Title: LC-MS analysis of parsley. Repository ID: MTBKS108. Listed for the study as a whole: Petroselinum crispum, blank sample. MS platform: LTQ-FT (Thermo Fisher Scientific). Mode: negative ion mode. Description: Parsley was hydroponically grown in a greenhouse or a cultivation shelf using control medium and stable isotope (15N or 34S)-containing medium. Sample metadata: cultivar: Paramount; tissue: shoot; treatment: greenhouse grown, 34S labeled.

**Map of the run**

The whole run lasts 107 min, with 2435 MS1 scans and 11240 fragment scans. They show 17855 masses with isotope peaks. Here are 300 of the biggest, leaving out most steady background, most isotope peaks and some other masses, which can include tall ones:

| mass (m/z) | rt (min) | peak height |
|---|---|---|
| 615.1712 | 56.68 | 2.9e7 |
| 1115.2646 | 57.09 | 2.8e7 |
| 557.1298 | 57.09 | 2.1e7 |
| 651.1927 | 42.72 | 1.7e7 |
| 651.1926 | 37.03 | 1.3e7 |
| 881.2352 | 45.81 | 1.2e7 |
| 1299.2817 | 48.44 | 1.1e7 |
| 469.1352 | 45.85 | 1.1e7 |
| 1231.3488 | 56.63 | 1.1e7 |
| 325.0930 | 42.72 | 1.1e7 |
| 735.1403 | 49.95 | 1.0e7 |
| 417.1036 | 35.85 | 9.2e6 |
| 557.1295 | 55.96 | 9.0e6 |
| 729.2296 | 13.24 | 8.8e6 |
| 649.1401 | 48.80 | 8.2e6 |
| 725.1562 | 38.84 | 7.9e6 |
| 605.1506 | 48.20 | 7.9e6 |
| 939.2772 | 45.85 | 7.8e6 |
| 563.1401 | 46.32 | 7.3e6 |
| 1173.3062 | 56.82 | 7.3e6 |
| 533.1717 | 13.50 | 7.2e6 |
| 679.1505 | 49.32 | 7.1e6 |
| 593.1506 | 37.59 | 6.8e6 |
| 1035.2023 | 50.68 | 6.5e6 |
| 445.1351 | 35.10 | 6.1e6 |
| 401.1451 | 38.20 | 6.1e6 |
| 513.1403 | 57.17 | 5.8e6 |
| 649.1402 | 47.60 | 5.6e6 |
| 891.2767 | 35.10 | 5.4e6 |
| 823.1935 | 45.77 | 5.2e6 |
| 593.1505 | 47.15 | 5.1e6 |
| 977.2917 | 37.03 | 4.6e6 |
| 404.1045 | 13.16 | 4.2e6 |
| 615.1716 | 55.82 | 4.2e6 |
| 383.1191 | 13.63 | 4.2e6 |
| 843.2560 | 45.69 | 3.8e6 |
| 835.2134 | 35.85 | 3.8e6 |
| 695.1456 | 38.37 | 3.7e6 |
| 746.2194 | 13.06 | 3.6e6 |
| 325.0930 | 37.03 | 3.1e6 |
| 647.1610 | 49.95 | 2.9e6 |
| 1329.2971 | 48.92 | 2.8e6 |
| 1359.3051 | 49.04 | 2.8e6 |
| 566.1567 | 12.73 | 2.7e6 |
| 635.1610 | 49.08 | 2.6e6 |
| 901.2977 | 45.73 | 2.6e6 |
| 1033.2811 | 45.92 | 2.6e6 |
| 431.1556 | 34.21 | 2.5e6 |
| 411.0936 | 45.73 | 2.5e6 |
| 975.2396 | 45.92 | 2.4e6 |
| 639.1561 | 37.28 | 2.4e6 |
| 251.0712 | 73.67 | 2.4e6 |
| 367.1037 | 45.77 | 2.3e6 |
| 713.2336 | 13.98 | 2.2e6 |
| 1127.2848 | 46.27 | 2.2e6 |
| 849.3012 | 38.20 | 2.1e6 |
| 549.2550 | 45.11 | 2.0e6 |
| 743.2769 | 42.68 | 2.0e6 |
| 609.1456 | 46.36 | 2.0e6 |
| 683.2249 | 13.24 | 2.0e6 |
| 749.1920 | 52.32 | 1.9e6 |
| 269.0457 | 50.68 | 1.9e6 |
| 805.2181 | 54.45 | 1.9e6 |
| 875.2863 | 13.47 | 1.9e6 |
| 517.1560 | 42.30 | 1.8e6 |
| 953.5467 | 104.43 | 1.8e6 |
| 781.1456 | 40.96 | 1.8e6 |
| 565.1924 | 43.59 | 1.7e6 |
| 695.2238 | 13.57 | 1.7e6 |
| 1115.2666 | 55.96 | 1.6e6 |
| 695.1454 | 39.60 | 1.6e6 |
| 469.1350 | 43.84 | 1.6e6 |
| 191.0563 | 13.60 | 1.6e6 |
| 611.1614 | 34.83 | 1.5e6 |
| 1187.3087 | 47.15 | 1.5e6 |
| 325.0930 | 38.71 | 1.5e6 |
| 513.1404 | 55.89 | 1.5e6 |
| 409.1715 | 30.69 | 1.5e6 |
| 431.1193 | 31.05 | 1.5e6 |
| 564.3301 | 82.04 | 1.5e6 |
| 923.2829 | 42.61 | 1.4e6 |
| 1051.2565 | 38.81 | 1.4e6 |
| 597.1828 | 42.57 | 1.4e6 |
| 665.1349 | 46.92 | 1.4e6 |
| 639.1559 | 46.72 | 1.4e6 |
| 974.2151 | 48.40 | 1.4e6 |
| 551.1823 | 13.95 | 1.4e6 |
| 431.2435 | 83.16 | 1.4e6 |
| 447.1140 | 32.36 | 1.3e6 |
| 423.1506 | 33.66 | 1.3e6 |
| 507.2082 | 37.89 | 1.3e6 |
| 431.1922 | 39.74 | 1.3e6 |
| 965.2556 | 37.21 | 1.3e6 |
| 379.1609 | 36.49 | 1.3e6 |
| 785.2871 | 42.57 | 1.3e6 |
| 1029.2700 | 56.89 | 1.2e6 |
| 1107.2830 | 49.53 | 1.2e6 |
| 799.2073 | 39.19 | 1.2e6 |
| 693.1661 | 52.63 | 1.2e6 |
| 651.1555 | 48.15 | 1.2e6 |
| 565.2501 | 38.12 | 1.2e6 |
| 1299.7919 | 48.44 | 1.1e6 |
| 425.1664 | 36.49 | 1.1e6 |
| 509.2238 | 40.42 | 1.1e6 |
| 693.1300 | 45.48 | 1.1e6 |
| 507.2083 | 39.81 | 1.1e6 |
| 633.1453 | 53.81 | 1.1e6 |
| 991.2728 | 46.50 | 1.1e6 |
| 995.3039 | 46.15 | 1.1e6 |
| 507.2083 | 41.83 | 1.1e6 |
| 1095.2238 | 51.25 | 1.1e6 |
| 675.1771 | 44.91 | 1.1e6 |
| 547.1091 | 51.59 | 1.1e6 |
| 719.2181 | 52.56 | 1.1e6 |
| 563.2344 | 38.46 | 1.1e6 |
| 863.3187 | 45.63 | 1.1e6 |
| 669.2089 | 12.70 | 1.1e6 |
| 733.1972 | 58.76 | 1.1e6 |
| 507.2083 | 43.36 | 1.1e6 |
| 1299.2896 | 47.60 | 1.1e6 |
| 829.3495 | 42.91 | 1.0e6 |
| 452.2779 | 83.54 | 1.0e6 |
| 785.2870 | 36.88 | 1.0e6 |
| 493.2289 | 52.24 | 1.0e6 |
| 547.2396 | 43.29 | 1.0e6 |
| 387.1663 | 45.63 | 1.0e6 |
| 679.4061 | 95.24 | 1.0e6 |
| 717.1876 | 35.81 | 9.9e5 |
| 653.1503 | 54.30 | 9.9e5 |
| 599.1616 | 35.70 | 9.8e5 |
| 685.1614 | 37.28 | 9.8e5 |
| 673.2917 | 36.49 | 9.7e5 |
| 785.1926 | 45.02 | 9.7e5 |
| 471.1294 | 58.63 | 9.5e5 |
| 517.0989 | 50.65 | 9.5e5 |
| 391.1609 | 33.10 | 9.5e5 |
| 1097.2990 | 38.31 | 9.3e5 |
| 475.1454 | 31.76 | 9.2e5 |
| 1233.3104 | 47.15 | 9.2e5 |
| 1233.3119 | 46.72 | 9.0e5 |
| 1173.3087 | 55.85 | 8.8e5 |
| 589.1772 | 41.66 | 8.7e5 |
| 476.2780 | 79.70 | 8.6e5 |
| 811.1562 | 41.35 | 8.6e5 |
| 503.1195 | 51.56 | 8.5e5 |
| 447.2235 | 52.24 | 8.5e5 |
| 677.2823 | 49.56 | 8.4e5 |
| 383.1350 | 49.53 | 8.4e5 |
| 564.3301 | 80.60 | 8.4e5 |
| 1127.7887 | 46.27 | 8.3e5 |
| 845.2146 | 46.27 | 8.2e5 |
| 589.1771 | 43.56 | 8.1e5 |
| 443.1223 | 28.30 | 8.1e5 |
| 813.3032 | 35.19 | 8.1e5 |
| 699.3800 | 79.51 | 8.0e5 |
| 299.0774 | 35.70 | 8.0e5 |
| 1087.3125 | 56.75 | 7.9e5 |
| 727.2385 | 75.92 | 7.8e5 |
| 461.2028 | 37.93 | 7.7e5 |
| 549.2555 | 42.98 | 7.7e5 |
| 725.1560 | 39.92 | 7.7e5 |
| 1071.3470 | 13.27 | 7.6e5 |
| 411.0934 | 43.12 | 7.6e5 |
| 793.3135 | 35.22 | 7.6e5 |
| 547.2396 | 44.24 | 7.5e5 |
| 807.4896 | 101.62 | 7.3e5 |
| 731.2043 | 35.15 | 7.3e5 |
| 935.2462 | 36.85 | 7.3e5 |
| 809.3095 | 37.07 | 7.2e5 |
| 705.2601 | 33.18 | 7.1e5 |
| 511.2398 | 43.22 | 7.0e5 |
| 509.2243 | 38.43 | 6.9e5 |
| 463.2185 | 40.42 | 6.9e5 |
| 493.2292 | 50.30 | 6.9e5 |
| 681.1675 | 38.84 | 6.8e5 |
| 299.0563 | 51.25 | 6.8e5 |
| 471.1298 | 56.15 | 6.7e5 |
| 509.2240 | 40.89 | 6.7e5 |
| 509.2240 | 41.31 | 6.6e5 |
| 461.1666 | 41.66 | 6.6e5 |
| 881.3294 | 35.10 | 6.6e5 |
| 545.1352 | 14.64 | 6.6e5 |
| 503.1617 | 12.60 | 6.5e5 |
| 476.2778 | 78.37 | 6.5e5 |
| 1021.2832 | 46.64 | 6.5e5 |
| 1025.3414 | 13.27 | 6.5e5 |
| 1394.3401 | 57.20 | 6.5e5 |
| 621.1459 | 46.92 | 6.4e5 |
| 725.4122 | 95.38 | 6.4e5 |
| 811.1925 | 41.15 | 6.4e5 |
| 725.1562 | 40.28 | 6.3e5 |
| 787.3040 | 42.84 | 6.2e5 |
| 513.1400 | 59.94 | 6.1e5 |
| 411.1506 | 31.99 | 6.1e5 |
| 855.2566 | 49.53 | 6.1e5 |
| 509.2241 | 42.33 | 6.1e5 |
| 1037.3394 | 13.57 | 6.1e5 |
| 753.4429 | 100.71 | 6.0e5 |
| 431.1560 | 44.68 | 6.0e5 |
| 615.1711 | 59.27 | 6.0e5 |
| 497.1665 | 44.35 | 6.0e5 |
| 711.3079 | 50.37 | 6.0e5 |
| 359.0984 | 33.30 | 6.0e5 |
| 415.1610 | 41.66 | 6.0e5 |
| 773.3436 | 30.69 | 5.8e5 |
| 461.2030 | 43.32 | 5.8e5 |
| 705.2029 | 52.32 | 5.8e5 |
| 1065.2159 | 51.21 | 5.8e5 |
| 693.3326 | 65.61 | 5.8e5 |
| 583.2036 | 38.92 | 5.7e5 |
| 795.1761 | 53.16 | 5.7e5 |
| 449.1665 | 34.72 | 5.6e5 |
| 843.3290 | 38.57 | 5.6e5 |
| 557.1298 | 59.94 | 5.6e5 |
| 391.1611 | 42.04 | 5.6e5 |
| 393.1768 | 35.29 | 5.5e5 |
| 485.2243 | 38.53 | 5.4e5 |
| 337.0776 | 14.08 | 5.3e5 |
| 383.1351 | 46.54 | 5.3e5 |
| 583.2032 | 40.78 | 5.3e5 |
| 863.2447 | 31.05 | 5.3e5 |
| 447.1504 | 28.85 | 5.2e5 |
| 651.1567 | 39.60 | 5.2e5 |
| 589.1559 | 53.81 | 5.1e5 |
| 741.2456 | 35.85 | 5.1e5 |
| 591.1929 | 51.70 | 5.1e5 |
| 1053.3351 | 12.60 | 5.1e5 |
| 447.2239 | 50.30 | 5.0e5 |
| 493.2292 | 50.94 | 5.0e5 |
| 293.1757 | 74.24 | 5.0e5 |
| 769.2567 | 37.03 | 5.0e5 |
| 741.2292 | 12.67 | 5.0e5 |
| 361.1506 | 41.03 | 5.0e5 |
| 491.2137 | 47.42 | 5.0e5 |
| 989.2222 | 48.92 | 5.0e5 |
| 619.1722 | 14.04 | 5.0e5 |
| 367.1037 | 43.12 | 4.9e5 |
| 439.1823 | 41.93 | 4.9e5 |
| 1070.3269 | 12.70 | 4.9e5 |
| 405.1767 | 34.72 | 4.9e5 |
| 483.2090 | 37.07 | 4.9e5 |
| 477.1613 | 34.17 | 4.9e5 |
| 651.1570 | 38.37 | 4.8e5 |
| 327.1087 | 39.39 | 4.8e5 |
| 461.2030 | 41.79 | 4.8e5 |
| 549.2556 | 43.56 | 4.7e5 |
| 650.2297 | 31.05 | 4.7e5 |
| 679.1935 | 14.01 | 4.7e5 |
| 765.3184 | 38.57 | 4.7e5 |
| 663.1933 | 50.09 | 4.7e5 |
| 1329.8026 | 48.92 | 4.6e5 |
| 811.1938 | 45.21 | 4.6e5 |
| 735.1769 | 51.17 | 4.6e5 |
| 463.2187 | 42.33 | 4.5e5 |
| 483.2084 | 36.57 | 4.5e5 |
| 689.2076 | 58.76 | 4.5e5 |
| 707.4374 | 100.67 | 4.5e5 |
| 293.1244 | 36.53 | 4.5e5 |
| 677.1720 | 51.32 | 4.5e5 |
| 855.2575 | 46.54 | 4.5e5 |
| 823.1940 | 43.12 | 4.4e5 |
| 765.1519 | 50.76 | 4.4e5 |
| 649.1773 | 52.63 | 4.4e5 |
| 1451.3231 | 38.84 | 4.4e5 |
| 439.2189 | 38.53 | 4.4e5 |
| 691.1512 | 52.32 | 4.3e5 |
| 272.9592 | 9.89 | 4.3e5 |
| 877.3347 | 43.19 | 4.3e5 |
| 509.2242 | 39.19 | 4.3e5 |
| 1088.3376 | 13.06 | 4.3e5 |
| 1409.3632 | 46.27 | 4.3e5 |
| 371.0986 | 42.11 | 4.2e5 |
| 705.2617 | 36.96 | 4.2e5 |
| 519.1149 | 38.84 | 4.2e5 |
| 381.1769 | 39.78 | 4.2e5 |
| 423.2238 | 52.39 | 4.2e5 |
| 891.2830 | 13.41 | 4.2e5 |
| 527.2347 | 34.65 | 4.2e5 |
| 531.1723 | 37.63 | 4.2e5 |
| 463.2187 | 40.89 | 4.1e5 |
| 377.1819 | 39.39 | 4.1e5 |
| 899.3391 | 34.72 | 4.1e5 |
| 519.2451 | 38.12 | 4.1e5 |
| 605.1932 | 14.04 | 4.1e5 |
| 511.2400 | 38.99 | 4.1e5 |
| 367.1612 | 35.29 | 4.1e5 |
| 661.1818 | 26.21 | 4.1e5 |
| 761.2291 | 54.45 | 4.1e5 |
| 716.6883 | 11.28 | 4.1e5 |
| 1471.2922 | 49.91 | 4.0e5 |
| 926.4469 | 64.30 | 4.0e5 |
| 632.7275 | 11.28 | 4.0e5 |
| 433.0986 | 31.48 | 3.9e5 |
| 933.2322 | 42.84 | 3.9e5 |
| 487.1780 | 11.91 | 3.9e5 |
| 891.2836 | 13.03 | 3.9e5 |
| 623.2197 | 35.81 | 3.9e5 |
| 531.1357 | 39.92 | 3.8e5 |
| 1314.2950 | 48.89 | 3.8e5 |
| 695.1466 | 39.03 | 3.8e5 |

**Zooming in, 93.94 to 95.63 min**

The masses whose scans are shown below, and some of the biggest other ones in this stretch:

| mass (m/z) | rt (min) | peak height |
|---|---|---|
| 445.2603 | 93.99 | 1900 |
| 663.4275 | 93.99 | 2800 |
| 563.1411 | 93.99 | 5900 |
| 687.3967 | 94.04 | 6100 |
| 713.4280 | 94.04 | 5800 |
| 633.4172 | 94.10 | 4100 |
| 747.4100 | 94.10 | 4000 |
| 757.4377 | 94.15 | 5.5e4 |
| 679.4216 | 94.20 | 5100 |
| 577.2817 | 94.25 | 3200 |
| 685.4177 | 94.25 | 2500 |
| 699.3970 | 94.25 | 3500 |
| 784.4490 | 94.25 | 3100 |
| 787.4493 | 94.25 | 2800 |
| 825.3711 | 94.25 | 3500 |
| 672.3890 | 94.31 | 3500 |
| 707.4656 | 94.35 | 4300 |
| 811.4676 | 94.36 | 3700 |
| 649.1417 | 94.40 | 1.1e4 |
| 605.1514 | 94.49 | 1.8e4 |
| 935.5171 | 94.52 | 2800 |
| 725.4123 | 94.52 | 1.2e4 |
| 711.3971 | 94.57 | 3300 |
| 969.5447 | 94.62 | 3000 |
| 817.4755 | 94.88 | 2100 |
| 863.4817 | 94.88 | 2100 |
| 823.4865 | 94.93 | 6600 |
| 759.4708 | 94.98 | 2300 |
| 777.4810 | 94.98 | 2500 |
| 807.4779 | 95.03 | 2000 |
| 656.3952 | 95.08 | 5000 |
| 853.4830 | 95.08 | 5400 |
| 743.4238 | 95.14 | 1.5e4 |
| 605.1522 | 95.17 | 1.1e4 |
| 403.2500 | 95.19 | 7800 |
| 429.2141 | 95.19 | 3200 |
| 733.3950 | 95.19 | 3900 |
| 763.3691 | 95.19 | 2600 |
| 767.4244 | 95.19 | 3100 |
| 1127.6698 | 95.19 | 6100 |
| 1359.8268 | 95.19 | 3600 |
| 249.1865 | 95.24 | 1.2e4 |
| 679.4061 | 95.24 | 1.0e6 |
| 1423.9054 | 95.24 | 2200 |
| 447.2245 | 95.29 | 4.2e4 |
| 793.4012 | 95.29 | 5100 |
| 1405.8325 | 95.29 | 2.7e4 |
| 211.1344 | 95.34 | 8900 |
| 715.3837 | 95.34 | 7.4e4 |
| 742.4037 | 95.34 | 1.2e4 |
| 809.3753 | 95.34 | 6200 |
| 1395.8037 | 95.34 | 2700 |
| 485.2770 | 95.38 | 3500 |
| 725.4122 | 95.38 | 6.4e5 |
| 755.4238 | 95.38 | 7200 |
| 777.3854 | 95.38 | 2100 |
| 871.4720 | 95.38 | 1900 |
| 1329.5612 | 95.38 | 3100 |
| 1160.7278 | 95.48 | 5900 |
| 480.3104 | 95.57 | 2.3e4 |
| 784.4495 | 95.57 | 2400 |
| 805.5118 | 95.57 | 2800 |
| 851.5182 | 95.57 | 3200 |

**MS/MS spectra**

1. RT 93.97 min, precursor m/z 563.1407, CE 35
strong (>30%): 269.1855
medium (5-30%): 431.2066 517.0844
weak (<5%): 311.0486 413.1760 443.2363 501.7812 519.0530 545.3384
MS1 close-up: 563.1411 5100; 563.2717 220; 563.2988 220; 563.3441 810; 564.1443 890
Ion formula probably C26H27O14-. This scan alone may not settle the call. Some main peaks are unassigned, so the spectrum may be mixed.

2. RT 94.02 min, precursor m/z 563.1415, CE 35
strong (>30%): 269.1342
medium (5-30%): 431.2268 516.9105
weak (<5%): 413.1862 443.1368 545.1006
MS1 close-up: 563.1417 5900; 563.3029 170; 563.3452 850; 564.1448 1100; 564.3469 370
Ion formula probably C26H27O14-. This scan alone may not settle the call.
Peaks:
- 269.1342: C21H17-
Candidates for C25H26O12 [M+HCOO]-, with the chance of each:
- 6'-Malonyl-3-Glu Medicarpin (NMR), COc1ccc2c(c1)OC1c3ccc(OC4OC(COC(=O)CC(=O)O)C(O)C(O)C4O)cc3OCC21, p=0.27
- none of these, p=0.73

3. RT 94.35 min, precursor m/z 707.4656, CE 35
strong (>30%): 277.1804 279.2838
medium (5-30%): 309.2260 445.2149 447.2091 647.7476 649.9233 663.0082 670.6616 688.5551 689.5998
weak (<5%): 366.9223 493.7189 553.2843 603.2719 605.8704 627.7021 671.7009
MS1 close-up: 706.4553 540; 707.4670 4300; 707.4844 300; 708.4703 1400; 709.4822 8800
Ion formula probably C40H68O8P-. This scan alone may not settle the call. Some main peaks are unassigned, so the spectrum may be mixed.

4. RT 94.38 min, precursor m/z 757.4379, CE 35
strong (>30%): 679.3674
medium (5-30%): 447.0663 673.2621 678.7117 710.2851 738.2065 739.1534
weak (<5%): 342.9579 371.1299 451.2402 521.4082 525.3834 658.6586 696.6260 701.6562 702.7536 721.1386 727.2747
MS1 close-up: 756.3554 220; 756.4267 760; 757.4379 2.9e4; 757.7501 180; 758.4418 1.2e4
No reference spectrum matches. Candidate ion formulas, none certain: C39H65O14- 0.21.

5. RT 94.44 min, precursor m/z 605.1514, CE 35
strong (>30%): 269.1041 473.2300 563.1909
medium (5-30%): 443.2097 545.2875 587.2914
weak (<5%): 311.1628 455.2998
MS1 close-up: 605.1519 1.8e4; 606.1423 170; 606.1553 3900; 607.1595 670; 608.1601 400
Ion formula probably C28H29O15-. This scan alone may not settle the call. Some main peaks are unassigned, so the spectrum may be mixed.

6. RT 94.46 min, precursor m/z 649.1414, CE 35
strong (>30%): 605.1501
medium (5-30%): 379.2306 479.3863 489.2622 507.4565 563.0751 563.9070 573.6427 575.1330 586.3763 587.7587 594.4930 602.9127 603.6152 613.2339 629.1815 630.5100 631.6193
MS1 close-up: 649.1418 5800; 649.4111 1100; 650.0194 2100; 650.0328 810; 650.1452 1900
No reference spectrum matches. Candidate ion formulas, none certain: C29H29O17- 0.23. Precursor loses CO2 to 605.1501.

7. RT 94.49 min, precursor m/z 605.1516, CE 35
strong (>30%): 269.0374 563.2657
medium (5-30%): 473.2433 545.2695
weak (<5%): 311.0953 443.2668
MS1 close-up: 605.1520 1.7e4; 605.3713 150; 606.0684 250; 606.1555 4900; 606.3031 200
Ion formula probably C28H29O15-. This scan alone may not settle the call. Some main peaks are unassigned, so the spectrum may be mixed.

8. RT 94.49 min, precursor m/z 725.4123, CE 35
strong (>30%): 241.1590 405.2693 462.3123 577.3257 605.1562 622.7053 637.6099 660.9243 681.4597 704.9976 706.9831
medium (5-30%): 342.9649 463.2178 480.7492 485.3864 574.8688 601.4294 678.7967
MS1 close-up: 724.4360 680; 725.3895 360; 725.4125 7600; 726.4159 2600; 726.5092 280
Ion formula probably C38H61O13-. This scan alone may not settle the call. Some main peaks are unassigned, so the spectrum may be mixed.

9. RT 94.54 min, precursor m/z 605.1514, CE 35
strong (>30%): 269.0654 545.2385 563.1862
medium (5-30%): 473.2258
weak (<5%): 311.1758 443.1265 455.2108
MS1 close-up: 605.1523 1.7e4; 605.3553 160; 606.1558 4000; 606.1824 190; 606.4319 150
Ion formula probably C28H29O15-. Some main peaks are unassigned, so the spectrum may be mixed.

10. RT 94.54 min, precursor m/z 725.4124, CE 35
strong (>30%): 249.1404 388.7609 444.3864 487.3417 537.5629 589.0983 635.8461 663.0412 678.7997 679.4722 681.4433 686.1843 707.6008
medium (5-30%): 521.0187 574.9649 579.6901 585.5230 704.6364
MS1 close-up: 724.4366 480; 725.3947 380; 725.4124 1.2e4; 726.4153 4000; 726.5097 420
Ion formula probably C38H61O13-. This scan alone may not settle the call. Some main peaks are unassigned, so the spectrum may be mixed.

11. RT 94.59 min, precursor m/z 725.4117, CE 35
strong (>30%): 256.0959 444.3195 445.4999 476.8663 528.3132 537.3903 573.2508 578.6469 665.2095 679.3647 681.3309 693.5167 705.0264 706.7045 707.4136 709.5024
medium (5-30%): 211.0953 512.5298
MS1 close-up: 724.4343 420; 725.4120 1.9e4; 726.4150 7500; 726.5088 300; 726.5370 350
Ion formula probably C38H61O13-. This scan alone may not settle the call. Some main peaks are unassigned, so the spectrum may be mixed.

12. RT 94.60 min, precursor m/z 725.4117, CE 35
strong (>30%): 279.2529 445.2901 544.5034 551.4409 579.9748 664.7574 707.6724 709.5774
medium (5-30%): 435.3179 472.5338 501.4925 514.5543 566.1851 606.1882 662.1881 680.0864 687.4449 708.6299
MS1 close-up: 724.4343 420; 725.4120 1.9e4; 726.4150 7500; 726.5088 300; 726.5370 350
Ion formula probably C38H61O13-. Some main peaks are unassigned, so the spectrum may be mixed.

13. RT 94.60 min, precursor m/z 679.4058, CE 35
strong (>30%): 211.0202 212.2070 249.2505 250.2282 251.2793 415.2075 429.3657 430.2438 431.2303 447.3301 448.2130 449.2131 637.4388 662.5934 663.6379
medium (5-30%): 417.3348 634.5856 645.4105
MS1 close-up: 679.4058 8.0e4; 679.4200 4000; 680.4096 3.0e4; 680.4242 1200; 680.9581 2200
Ion formula probably C37H59O11-. This ion alone may not settle the call. Some main peaks are unassigned, so the spectrum may be mixed.

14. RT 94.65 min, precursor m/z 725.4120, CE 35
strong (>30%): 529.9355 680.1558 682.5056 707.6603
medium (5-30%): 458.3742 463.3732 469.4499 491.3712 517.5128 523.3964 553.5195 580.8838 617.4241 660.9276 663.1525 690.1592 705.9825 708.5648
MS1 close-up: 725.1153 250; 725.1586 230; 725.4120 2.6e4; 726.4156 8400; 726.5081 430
Ion formula probably C38H61O13-. This scan alone may not settle the call. Some main peaks are unassigned, so the spectrum may be mixed.

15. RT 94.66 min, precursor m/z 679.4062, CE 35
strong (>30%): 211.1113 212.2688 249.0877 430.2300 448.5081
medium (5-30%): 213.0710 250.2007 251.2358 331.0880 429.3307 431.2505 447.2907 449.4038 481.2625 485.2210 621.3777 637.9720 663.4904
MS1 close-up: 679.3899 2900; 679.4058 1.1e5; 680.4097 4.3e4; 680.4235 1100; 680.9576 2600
Ion formula probably C37H59O11-. This ion alone may not settle the call. Some main peaks are unassigned, so the spectrum may be mixed.

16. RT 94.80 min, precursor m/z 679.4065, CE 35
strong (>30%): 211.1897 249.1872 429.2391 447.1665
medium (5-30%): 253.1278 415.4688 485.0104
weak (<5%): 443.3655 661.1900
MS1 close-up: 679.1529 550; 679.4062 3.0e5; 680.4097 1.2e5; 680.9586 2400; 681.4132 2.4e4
Ion formula probably C37H59O11-. This ion alone may not settle the call. Some main peaks are unassigned, so the spectrum may be mixed.

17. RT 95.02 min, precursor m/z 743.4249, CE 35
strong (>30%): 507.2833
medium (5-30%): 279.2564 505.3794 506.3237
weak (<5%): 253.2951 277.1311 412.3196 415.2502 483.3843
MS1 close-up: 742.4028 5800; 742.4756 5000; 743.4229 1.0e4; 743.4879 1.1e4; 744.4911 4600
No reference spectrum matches. Candidate ion formulas, none certain: C37H64N2O11P- 0.23. The spectrum may be mixed.

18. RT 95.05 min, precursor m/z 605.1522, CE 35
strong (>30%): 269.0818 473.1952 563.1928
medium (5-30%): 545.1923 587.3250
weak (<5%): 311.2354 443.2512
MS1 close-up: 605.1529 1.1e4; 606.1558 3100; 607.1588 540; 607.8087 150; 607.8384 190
Ion formula C28H29O15-; adduct and structure open. This scan alone may not settle the call. Some main peaks are unassigned, so the spectrum may be mixed.

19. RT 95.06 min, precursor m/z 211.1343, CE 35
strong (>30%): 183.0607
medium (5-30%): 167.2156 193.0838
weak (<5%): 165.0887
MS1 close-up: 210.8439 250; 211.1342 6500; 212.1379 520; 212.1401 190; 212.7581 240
Ion formula probably C12H19O3-. This scan alone may not settle the call. Some main peaks are unassigned, so the spectrum may be mixed.

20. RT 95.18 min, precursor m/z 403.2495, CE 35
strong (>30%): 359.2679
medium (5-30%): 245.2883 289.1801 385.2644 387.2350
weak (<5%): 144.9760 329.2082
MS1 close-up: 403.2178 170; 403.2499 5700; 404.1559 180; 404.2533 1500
Ion formula probably C24H35O5-. This scan alone may not settle the call. Some main peaks are unassigned, so the spectrum may be mixed.

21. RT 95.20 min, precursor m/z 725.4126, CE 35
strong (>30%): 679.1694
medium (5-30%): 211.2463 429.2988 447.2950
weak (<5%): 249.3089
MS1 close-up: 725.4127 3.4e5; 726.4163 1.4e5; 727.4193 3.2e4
Ion formula probably C38H61O13-. This scan alone may not settle the call. Some main peaks are unassigned, so the spectrum may be mixed.

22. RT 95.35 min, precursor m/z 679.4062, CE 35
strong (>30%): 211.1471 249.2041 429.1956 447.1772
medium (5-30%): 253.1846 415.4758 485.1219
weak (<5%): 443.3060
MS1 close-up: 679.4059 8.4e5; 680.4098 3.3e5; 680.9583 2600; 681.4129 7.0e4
Ion formula probably C37H59O11-. This scan alone may not settle the call. Some main peaks are unassigned, so the spectrum may be mixed.

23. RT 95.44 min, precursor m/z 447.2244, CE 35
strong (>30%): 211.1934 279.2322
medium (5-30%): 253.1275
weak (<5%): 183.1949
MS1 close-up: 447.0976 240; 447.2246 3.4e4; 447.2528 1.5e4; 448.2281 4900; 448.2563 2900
Ion formula C21H35O10-; adduct and structure open. This scan alone may not settle the call.
Peaks:
- 279.2322: C18H31O2-

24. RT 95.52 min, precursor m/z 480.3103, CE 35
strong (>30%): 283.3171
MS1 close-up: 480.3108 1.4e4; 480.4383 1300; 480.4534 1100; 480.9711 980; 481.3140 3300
Ion formula probably C23H47NO7P-. This scan alone may not settle the call. Some main peaks are unassigned, so the spectrum may be mixed.

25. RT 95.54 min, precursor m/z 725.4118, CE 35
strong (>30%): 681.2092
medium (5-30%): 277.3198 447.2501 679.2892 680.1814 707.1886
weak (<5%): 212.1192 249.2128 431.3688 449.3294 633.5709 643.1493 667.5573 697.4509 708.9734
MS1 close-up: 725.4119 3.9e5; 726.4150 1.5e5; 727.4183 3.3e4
Ion formula probably C38H61O13-. Some main peaks are unassigned, so the spectrum may be mixed.

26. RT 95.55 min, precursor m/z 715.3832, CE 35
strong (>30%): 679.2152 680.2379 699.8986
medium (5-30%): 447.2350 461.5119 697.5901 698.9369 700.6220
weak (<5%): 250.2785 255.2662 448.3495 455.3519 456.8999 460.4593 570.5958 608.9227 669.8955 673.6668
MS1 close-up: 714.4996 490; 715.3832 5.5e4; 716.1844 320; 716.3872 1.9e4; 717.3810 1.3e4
This mass peaks at the same time as that of scan 11, and together they fit one molecule, C37H60O11, as [M+HCOO]- there and [M+Cl]- here. The ion is then C37H60ClO11-.

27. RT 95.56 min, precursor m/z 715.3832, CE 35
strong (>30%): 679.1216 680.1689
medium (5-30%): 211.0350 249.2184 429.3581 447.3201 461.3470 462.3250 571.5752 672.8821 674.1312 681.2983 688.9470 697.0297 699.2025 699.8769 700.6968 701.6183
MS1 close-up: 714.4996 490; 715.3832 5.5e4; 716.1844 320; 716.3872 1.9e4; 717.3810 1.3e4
This mass peaks at the same time as that of scan 11, and together they fit one molecule, C37H60O11, as [M+HCOO]- there and [M+Cl]- here. That would make the ion C37H60ClO11-.

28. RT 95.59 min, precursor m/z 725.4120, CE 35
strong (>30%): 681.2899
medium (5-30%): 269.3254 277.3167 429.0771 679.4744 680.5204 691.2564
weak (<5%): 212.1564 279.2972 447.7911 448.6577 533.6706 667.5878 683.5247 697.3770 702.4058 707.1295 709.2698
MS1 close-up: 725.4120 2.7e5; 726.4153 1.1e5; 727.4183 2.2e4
Ion formula probably C38H61O13-. This scan alone may not settle the call. Some main peaks are unassigned, so the spectrum may be mixed.

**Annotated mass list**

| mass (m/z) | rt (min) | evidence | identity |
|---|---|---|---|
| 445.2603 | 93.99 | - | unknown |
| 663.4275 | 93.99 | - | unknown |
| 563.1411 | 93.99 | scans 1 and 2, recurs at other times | tentatively C26H27O14- (the spectrum may be mixed) (perhaps background, or a peak's tail) |
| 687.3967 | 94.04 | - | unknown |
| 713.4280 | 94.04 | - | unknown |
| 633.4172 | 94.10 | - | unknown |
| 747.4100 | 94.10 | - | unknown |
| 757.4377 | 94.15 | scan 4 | unknown |
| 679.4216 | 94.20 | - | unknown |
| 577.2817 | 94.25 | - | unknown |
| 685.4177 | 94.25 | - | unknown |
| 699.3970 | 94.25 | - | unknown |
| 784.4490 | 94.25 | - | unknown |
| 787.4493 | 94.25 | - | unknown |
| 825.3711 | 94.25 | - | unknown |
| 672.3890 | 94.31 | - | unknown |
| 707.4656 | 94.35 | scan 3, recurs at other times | tentatively C40H68O8P- (the spectrum may be mixed) (perhaps background, or a peak's tail) |
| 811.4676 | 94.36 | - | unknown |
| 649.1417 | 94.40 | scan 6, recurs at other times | unknown (perhaps background, or a peak's tail) |
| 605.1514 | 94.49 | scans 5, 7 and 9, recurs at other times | tentatively C28H29O15- (the spectrum may be mixed) (perhaps background, or a peak's tail) |
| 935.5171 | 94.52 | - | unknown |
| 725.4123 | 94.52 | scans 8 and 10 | tentatively C38H61O13- (the spectrum may be mixed) |
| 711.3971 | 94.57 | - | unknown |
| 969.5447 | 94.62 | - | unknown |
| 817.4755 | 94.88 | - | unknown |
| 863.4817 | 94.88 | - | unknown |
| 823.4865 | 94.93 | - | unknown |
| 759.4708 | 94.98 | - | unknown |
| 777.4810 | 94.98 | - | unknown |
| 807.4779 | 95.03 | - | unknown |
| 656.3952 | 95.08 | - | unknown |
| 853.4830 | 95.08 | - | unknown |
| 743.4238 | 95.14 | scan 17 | unknown |
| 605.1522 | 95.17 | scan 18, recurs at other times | probably C28H29O15- (the spectrum may be mixed) (perhaps background, or a peak's tail) |
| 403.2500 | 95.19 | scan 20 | tentatively C24H35O5- (the spectrum may be mixed) |
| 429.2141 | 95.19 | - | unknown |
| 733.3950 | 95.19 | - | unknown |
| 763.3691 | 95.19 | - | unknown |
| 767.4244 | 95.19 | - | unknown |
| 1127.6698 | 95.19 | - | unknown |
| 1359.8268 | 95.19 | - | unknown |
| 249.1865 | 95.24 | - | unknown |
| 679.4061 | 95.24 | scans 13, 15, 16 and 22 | tentatively C37H59O11- (the spectrum may be mixed), which with 715.3837, 742.4037 and 793.4012 fits [M-H]- of C37H60O11 |
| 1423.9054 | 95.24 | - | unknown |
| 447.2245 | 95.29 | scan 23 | probably C21H35O10- |
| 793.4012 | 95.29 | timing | probably [M+CF3COO]- of the molecule that gives 679.4061 (tentatively C37H60O11) |
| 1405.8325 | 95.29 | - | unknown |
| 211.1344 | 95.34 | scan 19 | tentatively C12H19O3- (the spectrum may be mixed) |
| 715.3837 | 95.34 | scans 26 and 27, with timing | probably [M+Cl]- of the molecule that gives 679.4061 (tentatively C37H60O11) |
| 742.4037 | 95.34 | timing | probably [M+NO3]- of the molecule that gives 679.4061 (tentatively C37H60O11) |
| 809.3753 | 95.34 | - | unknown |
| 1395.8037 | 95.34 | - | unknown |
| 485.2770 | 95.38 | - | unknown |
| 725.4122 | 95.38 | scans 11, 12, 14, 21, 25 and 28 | tentatively C38H61O13- (the spectrum may be mixed) |
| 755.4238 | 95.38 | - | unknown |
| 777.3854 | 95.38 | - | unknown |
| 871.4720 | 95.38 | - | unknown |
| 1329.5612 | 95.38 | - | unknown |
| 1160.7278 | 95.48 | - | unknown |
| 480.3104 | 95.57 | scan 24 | tentatively C23H47NO7P- (the spectrum may be mixed) |
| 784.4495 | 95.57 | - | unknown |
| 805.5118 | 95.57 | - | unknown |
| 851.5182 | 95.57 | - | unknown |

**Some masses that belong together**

- At 95.24 min, 4 masses probably come from one molecule, C37H60O11: 679.4061 [M-H]-, 715.3837 [M+Cl]-, 742.4037 [M+NO3]- and 793.4012 [M+CF3COO]-.